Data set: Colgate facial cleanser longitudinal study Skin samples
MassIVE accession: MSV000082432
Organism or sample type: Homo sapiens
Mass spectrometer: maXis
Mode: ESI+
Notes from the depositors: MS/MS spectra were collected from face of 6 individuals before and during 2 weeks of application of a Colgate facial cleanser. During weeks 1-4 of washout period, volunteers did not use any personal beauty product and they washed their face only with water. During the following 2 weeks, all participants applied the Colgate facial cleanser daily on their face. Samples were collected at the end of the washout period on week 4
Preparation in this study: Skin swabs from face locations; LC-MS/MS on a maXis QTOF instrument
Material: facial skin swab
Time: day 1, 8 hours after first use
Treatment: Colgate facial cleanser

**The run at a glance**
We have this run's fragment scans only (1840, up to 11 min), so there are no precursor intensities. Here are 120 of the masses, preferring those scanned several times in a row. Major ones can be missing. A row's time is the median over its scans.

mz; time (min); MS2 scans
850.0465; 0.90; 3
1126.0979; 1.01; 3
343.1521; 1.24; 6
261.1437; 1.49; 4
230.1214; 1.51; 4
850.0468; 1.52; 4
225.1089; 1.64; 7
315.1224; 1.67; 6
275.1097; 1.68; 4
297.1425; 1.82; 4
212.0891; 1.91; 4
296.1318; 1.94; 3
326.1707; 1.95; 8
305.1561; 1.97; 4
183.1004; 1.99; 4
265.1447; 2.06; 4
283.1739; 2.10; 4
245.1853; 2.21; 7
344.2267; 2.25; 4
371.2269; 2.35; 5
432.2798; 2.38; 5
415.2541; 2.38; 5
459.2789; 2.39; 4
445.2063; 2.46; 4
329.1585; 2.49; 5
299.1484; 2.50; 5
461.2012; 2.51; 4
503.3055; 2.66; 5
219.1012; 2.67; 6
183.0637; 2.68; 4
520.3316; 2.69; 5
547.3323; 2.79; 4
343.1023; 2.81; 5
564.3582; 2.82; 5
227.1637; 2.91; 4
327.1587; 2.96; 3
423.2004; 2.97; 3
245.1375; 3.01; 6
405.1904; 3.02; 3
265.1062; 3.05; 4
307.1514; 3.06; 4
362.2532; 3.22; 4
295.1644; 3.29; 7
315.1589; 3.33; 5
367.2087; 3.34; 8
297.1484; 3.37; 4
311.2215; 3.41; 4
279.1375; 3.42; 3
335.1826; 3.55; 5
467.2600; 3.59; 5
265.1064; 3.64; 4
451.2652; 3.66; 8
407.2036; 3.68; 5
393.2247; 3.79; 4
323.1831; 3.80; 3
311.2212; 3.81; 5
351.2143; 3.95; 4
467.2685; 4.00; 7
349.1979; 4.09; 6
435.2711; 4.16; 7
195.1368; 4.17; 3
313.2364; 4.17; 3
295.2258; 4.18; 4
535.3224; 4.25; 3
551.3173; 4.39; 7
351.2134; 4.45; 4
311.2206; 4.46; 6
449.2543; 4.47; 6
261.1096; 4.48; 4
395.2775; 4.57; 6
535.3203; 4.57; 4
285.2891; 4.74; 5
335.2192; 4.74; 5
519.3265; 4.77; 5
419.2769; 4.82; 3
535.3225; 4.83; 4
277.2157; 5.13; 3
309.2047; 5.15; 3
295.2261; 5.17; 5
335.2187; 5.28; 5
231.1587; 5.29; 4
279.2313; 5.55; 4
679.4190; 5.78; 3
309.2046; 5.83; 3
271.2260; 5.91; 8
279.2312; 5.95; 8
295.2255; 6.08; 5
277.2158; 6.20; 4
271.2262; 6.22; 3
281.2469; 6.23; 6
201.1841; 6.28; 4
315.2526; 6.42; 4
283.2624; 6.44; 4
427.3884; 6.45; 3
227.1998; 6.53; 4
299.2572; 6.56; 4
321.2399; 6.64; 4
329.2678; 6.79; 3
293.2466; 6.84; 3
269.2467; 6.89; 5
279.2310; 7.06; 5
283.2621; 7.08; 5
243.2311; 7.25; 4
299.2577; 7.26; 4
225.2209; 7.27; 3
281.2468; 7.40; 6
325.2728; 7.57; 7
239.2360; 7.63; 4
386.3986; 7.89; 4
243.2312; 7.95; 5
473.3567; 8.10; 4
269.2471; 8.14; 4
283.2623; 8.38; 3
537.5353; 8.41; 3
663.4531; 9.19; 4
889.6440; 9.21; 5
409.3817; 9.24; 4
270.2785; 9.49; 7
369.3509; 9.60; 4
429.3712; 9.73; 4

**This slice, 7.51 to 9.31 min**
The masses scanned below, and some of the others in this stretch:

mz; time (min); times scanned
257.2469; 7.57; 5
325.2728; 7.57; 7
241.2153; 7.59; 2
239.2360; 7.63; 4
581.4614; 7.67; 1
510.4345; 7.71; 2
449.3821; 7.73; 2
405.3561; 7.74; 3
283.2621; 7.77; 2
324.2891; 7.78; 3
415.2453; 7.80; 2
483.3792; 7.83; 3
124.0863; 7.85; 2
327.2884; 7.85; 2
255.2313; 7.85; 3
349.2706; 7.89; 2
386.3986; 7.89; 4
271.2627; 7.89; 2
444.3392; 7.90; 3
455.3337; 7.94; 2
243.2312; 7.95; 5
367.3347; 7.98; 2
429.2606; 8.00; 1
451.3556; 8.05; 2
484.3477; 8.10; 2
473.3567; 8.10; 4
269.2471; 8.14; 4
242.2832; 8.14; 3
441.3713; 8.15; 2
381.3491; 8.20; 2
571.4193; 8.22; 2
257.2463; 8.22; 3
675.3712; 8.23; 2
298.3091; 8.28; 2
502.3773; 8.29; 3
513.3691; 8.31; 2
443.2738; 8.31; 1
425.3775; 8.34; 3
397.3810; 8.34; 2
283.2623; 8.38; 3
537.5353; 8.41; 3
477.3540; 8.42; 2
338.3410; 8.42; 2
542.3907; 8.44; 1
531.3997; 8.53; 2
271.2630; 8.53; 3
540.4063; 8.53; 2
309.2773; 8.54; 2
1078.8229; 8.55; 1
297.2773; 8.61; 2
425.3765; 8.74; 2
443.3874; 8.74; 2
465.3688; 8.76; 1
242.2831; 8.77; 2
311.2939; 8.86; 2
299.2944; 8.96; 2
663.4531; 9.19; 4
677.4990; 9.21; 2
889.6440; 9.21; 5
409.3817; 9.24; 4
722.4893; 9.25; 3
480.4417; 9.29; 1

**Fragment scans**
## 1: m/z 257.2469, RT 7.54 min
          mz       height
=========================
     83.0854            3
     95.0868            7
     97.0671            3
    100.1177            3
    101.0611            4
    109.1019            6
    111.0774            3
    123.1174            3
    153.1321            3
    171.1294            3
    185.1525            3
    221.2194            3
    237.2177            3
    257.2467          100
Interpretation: Ion formula C16H33O2+; adduct and structure open.

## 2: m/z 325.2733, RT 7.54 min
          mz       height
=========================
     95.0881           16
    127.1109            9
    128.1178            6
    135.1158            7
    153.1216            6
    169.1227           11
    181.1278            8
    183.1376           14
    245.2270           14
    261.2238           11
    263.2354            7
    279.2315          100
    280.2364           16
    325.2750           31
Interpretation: C20H37O3+; most likely C20H36O3 as [M+H]+. No structure assigned. Estimated probability 0.83.
Peaks:
127.1109 C8H15O+ loss of C12H22O2
135.1158 C10H15+ loss of C10H22O3
169.1227 C10H17O2+ loss of C10H20O
183.1376 C11H19O2+ loss of C9H18O
245.2270 C18H29+
263.2354 C18H31O+ loss of C2H6O2
279.2315 C18H31O2+ loss of C2H6O
325.2750 C20H37O3+ precursor

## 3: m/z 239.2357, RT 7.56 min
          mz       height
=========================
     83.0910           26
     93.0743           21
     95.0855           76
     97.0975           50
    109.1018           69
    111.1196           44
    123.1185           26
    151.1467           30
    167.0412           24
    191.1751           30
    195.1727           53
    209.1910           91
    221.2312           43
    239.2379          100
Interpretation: C16H31O+; most likely C16H30O as [M+H]+. No structure assigned.

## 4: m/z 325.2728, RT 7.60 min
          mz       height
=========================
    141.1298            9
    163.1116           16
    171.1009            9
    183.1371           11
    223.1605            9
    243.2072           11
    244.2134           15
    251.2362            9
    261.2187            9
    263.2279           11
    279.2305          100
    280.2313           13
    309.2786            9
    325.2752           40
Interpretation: Ion formula probably C20H37O3+. Estimated probability 0.83.
Peaks:
163.1116 C11H15O+
171.1009 C9H15O3+ loss of C11H22
183.1371 C11H19O2+ loss of C9H18O
251.2362 C17H31O+ loss of C3H6O2
261.2187 C18H29O+
279.2305 C18H31O2+ loss of C2H6O
325.2752 C20H37O3+ precursor

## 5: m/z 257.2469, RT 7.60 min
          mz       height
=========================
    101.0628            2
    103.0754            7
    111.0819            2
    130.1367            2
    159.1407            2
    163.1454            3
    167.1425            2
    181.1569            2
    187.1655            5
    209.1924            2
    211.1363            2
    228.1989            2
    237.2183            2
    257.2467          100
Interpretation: C16H33O2+; most likely C16H32O2 as [M+H]+. No structure assigned.

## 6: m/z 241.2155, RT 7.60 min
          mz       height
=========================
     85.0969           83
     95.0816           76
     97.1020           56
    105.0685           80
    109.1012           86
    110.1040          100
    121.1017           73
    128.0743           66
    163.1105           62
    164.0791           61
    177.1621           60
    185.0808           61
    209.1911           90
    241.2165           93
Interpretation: Ion formula probably C15H29O2+.

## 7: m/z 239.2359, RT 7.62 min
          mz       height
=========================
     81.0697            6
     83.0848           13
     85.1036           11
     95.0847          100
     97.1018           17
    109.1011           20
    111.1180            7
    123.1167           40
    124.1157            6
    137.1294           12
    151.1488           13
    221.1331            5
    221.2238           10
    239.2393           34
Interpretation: [M+H-H2O]+ of C16H32O2; a weak lead is Palmitic acid, CCCCCCCCCCCCCCCC(=O)O or something close to it. Estimated probability 0.61. Class: Fatty Acyls.
Peaks:
81.0697 C6H9+ loss of C10H22O
83.0848 C6H11+ loss of C10H20O
95.0847 C7H11+ loss of C9H20O
97.1018 C7H13+ loss of C9H18O
109.1011 C8H13+ loss of C8H18O
111.1180 C8H15+ loss of C8H16O
123.1167 C9H15+ loss of C7H16O
151.1488 C11H19+ loss of C5H12O
239.2393 C16H31O+ precursor

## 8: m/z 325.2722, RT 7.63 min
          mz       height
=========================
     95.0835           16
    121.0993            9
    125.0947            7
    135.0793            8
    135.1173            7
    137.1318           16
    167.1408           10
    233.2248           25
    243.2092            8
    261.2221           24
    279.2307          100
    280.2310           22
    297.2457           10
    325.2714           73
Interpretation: C20H37O3+; most likely C20H36O3 as [M+H]+. No structure assigned. Estimated probability 0.74.
Peaks:
125.0947 C8H13O+
135.0793 C9H11O+
135.1173 C10H15+ loss of C10H22O3
137.1318 C10H17+ loss of C10H20O3
233.2248 C17H29+ loss of C3H8O3
243.2092 C18H27+
261.2221 C18H29O+
279.2307 C18H31O2+ loss of C2H6O
325.2714 C20H37O3+ precursor

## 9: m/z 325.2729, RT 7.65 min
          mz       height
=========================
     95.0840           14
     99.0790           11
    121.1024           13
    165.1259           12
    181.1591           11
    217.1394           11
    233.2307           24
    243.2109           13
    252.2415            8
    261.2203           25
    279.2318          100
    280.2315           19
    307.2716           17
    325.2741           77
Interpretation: C20H37O3+; most likely C20H36O3 as [M+H]+. No structure assigned. Estimated probability 0.70.
Peaks:
99.0790 C6H11O+
165.1259 C11H17O+ loss of C9H20O2
181.1591 C12H21O+ loss of C8H16O2
243.2109 C18H27+
261.2203 C18H29O+
279.2318 C18H31O2+ loss of C2H6O
325.2741 C20H37O3+ precursor

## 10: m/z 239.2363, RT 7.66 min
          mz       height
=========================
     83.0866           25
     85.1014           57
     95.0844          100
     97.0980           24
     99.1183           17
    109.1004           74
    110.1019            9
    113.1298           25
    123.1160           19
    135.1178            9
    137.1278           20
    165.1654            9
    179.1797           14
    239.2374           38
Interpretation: C16H31O+; most likely C16H32O2 as [M+H-H2O]+. No structure assigned. Estimated probability 0.85. Class: Fatty Acyls. This scan alone may not settle the call.
Peaks:
83.0866 C6H11+ loss of C10H20O
85.1014 C6H13+ loss of C10H18O
95.0844 C7H11+ loss of C9H20O
109.1004 C8H13+ loss of C8H18O
123.1160 C9H15+ loss of C7H16O
179.1797 C13H23+ loss of C3H8O
239.2374 C16H31O+ precursor
Chance of each structure for C16H32O2 [M+H-H2O]+:
Palmitic acid, CCCCCCCCCCCCCCCC(=O)O, p=0.42
2,3-dimethyltetradecanoic acid, CCCCCCCCCCCC(C)C(C)C(=O)O, p=0.03
none of these, p=0.55

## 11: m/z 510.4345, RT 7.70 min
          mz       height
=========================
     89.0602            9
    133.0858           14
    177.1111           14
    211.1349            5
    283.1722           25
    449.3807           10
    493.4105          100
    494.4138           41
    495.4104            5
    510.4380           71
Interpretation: [M+NH4]+ of C27H56O7; a weak lead is CCCCCCCCCCCCCCCOCCOCCOCCOCCOCCOCCO or something close to it. Estimated probability 0.61. Class: Organooxygen compounds.
Peaks:
449.3807 C25H53O6+ loss of C2H7NO
493.4105 C27H57O7+ loss of NH3
510.4380 C27H60NO7+ precursor

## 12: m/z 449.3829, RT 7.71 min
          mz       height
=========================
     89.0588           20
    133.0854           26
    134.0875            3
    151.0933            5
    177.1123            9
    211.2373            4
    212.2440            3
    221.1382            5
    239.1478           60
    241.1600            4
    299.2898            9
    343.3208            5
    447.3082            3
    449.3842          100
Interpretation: [M+H]+ of C25H52O6; a weak lead is CCCCCCCCCCCCCCCOCCOCCOCCOCCOCCO or something close to it. Estimated probability 0.55. Class: Organooxygen compounds.
Peaks:
239.1478 C10H23O6+
343.3208 C21H43O3+ loss of C4H10O3
449.3842 C25H53O6+ precursor

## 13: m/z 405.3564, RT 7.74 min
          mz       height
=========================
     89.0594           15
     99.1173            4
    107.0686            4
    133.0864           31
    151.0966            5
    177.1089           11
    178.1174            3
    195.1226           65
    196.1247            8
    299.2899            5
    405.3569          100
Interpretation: [M+H]+ of C23H48O5; a weak lead is 2-[2-[2-(2-pentadecoxyethoxy)ethoxy]ethoxy]ethanol, CCCCCCCCCCCCCCCOCCOCCOCCOCCO or something close to it. Estimated probability 0.64. Class: Organooxygen compounds.
Peaks:
99.1173 C7H15+
151.0966 C6H15O4+
195.1226 C8H19O5+
405.3569 C23H49O5+ precursor

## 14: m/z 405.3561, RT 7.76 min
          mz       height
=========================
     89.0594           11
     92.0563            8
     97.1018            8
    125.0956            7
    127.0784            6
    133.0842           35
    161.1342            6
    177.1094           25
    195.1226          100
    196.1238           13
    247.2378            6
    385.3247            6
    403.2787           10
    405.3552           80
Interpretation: C23H49O5+; most likely C23H48O5 as [M+H]+. No structure assigned. Estimated probability 0.75.
Peaks:
97.1018 C7H13+
125.0956 C8H13O+
195.1226 C8H19O5+
405.3552 C23H49O5+ precursor

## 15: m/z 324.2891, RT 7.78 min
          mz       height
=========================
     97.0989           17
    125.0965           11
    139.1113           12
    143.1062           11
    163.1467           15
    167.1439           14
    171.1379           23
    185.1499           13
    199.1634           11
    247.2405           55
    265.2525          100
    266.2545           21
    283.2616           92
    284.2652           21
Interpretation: Ion formula probably C20H38NO2+. Estimated probability 0.64.
Peaks:
125.0965 C8H13O+ loss of C12H25NO
139.1113 C9H15O+ loss of C11H23NO
143.1062 C8H15O2+ loss of C12H23N
163.1467 C12H19+ loss of C8H19NO2
167.1439 C11H19O+ loss of C9H19NO
171.1379 C10H19O2+ loss of C10H19N
247.2405 C18H31+ loss of C2H7NO2
265.2525 C18H33O+ loss of C2H5NO
283.2616 C18H35O2+ loss of C2H3N

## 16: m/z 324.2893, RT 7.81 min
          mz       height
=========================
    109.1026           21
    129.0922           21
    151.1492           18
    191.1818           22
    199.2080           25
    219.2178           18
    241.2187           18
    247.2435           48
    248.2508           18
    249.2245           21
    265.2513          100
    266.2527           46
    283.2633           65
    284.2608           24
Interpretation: Ion formula C20H38NO2+; adduct and structure open.

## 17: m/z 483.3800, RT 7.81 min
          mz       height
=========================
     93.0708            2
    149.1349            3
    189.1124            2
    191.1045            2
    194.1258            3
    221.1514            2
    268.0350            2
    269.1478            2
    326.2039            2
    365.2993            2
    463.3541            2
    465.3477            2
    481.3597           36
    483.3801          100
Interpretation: Ion formula probably C30H52NaO3+. This scan alone may not settle the call.

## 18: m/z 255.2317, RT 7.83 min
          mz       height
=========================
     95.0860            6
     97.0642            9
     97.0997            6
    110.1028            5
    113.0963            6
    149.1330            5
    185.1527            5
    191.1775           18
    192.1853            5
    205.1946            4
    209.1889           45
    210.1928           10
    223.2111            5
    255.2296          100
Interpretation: Probably FA 14:1 ethyl ester, C16H30O2, as [M+H]+. Estimated probability 0.75.
Peaks:
95.0860 C7H11+ loss of C9H20O2
97.0642 C6H9O+ loss of C10H22O
113.0963 C7H13O+ loss of C9H18O
185.1527 C11H21O2+ loss of C5H10
191.1775 C14H23+
205.1946 C15H25+
209.1889 C14H25O+ loss of C2H6O
255.2296 C16H31O2+ precursor

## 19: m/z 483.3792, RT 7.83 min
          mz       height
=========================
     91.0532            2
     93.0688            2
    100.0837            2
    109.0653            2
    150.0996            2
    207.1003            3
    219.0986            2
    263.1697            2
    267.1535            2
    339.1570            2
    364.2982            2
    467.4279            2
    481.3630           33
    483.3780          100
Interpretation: Ion formula probably C30H52NaO3+. This scan alone may not settle the call.

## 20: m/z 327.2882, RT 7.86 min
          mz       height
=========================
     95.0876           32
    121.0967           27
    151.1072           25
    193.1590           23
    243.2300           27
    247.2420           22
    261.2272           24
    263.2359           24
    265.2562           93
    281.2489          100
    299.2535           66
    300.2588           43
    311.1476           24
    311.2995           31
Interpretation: C20H39O3+; most likely C20H38O3 as [M+H]+. No structure assigned. Much of the strong signal is not assigned to this ion.

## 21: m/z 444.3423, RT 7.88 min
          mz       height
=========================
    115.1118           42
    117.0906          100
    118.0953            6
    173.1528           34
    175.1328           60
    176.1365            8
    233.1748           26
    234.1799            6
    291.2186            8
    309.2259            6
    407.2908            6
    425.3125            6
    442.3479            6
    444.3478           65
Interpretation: Ion formula probably C28H46NO3+. This scan alone may not settle the call. Estimated probability 0.78.
Peaks:
115.1118 C7H15O+
117.0906 C6H13O2+
173.1528 C10H21O2+
175.1328 C9H19O3+
444.3478 C28H46NO3+ precursor

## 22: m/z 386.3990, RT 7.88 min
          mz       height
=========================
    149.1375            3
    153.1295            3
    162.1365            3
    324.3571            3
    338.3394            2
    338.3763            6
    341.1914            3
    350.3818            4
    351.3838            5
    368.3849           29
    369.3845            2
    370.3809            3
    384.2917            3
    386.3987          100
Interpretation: C24H52NO2+; most likely C24H51NO2 as [M+H]+. No structure assigned.

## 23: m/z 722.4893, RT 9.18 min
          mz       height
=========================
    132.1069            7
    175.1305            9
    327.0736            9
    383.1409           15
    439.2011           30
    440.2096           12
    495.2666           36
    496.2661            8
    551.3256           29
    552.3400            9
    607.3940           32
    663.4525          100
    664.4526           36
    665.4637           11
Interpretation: Ion formula probably C44H69NO5P+. Estimated probability 0.58.
Peaks:
439.2011 C26H32O4P+
495.2666 C30H40O4P+
551.3256 C34H48O4P+ loss of C10H21NO
663.4525 C42H64O4P+ loss of C2H5NO
664.4526 C41H63NO4P+ loss of C3H6O
665.4637 C42H66O4P+ loss of C2H3NO

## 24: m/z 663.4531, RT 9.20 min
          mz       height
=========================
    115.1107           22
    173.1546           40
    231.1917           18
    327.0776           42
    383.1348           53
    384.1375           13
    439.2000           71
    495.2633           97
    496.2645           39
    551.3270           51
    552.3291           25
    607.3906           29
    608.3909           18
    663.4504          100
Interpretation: [M+H]+ of C42H63O4P, probably Tris(2,4-di-tert-butylphenyl)phosphate, CC(C)(C)c1ccc(OP(=O)(Oc2ccc(C(C)(C)C)cc2C(C)(C)C)Oc2ccc(C(C)(C)C)cc2C(C)(C)C)c(C(C)(C)C)c1. Estimated probability 0.80. Class: Organic phosphoric acids and derivatives.
Peaks:
115.1107 C7H15O+
439.2000 C26H32O4P+
495.2633 C30H40O4P+ loss of C12H24
551.3270 C34H48O4P+ loss of C8H16
607.3906 C38H56O4P+ loss of C4H8
663.4504 C42H64O4P+ precursor
Chance of each structure for C42H63O4P [M+H]+:
Tris(2,4-di-tert-butylphenyl)phosphate, CC(C)(C)c1ccc(OP(=O)(Oc2ccc(C(C)(C)C)cc2C(C)(C)C)Oc2ccc(C(C)(C)C)cc2C(C)(C)C)c(C(C)(C)C)c1, p=0.80
none of these, p=0.20

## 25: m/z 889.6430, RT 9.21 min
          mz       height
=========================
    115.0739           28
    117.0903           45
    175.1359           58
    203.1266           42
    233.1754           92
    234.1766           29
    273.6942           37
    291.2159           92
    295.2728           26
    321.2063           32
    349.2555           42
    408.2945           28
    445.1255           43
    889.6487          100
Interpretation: Ion formula probably C45H93O16+. This scan alone may not settle the call.

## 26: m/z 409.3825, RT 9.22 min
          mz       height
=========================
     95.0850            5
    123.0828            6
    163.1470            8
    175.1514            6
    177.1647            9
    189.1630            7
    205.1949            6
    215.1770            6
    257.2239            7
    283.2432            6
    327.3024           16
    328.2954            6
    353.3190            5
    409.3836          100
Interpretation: Ion formula probably C30H49+.

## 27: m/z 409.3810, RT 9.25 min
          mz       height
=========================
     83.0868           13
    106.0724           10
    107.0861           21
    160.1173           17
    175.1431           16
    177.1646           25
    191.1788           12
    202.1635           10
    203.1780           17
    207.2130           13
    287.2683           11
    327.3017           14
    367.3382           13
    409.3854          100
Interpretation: Ion formula probably C30H49+. This scan alone may not settle the call.

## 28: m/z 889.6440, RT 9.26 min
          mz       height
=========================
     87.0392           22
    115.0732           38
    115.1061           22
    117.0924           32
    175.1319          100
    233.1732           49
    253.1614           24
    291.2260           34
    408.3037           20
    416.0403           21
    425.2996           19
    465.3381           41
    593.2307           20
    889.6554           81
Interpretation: Ion formula probably C45H93O16+.

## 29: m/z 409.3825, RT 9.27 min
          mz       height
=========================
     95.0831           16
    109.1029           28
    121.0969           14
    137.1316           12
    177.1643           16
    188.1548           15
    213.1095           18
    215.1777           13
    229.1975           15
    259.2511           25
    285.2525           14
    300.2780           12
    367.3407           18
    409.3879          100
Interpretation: Not annotated.

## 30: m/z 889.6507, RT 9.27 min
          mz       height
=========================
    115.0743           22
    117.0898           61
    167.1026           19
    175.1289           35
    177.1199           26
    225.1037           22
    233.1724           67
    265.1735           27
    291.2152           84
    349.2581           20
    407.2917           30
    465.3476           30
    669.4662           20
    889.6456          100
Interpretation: [M+H]+ of C45H92O16; best candidate, uncertain: CC(O)COC(C)COC(C)COC(C)COC(C)COC(C)COC(C)COC(C)COC(C)COC(C)COC(C)COC(C)COC(C)COC(C)COC(C)CO. Estimated probability 0.61. Class: Organooxygen compounds. This scan alone may not settle the call.
Peaks:
115.0743 C6H11O2+
117.0898 C6H13O2+
233.1724 C12H25O4+
291.2152 C15H31O5+
349.2581 C18H37O6+
407.2917 C28H39O2+
465.3476 C35H45+
889.6456 C45H93O16+ precursor
Chance of each structure for C45H92O16 [M+H]+:
CC(O)COC(C)COC(C)COC(C)COC(C)COC(C)COC(C)COC(C)COC(C)COC(C)COC(C)COC(C)COC(C)COC(C)COC(C)CO, p=0.61
none of these, p=0.39

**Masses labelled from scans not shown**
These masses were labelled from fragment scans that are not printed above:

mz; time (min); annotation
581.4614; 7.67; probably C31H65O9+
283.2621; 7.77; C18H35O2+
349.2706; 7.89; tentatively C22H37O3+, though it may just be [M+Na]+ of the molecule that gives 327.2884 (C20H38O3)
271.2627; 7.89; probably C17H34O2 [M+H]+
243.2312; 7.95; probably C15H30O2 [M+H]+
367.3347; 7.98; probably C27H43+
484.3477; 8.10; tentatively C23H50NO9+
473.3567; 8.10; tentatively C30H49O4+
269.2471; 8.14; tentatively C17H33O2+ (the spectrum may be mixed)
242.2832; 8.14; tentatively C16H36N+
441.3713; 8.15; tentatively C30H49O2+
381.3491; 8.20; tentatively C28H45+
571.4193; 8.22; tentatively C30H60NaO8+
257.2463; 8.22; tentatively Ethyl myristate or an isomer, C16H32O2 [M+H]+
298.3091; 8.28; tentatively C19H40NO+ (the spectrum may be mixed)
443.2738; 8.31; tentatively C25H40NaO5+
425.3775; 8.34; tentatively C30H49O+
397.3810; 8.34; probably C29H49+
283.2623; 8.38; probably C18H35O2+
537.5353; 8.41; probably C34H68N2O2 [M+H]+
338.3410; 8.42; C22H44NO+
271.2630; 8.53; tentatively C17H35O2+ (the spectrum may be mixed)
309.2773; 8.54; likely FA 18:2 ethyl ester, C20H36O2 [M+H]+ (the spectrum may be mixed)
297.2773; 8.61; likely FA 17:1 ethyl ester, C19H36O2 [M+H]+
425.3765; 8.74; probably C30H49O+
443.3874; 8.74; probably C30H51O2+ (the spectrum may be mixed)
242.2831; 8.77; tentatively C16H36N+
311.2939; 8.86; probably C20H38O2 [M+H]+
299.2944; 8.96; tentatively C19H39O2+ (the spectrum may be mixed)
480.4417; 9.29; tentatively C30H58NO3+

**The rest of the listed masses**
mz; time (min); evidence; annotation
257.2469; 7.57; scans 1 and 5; probably C16H32O2 [M+H]+
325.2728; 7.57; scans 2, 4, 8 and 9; probably C20H36O3 [M+H]+
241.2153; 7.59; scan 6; tentatively C15H29O2+
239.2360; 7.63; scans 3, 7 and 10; tentatively Palmitic acid or an isomer, C16H32O2 [M+H-H2O]+
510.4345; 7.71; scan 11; tentatively CCCCCCCCCCCCCCCOCCOCCOCCOCCOCCOCCO or an isomer, C27H56O7 [M+NH4]+, usually a lab contaminant
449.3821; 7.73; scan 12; tentatively CCCCCCCCCCCCCCCOCCOCCOCCOCCOCCO or an isomer, C25H52O6 [M+H]+, usually a lab contaminant
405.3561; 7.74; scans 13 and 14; tentatively 2-[2-[2-(2-pentadecoxyethoxy)ethoxy]ethoxy]ethanol or an isomer, C23H48O5 [M+H]+, usually a lab contaminant
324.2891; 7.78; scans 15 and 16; tentatively C20H38NO2+
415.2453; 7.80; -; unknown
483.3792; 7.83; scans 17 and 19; tentatively C30H52NaO3+
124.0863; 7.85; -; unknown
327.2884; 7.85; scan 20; probably C20H38O3 [M+H]+ (the spectrum may be mixed)
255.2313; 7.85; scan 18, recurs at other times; likely FA 14:1 ethyl ester, C16H30O2 [M+H]+ (perhaps background, or a peak's tail)
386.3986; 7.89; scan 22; probably C24H51NO2 [M+H]+
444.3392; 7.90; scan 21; tentatively C28H46NO3+
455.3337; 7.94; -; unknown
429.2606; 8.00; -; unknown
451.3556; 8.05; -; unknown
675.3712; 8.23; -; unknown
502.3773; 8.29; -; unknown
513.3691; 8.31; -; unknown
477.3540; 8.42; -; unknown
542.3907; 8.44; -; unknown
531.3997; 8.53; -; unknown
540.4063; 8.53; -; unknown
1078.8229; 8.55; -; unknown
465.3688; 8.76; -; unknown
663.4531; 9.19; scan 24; likely Tris(2,4-di-tert-butylphenyl)phosphate, C42H63O4P [M+H]+, usually a lab contaminant
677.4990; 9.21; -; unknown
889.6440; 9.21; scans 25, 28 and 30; tentatively CC(O)COC(C)COC(C)COC(C)COC(C)COC(C)COC(C)COC(C)COC(C)COC(C)COC(C)COC(C)COC(C)COC(C)COC(C)CO, C45H92O16 [M+H]+, usually a lab contaminant
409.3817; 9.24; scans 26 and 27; tentatively C30H49+
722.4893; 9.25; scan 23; tentatively C44H69NO5P+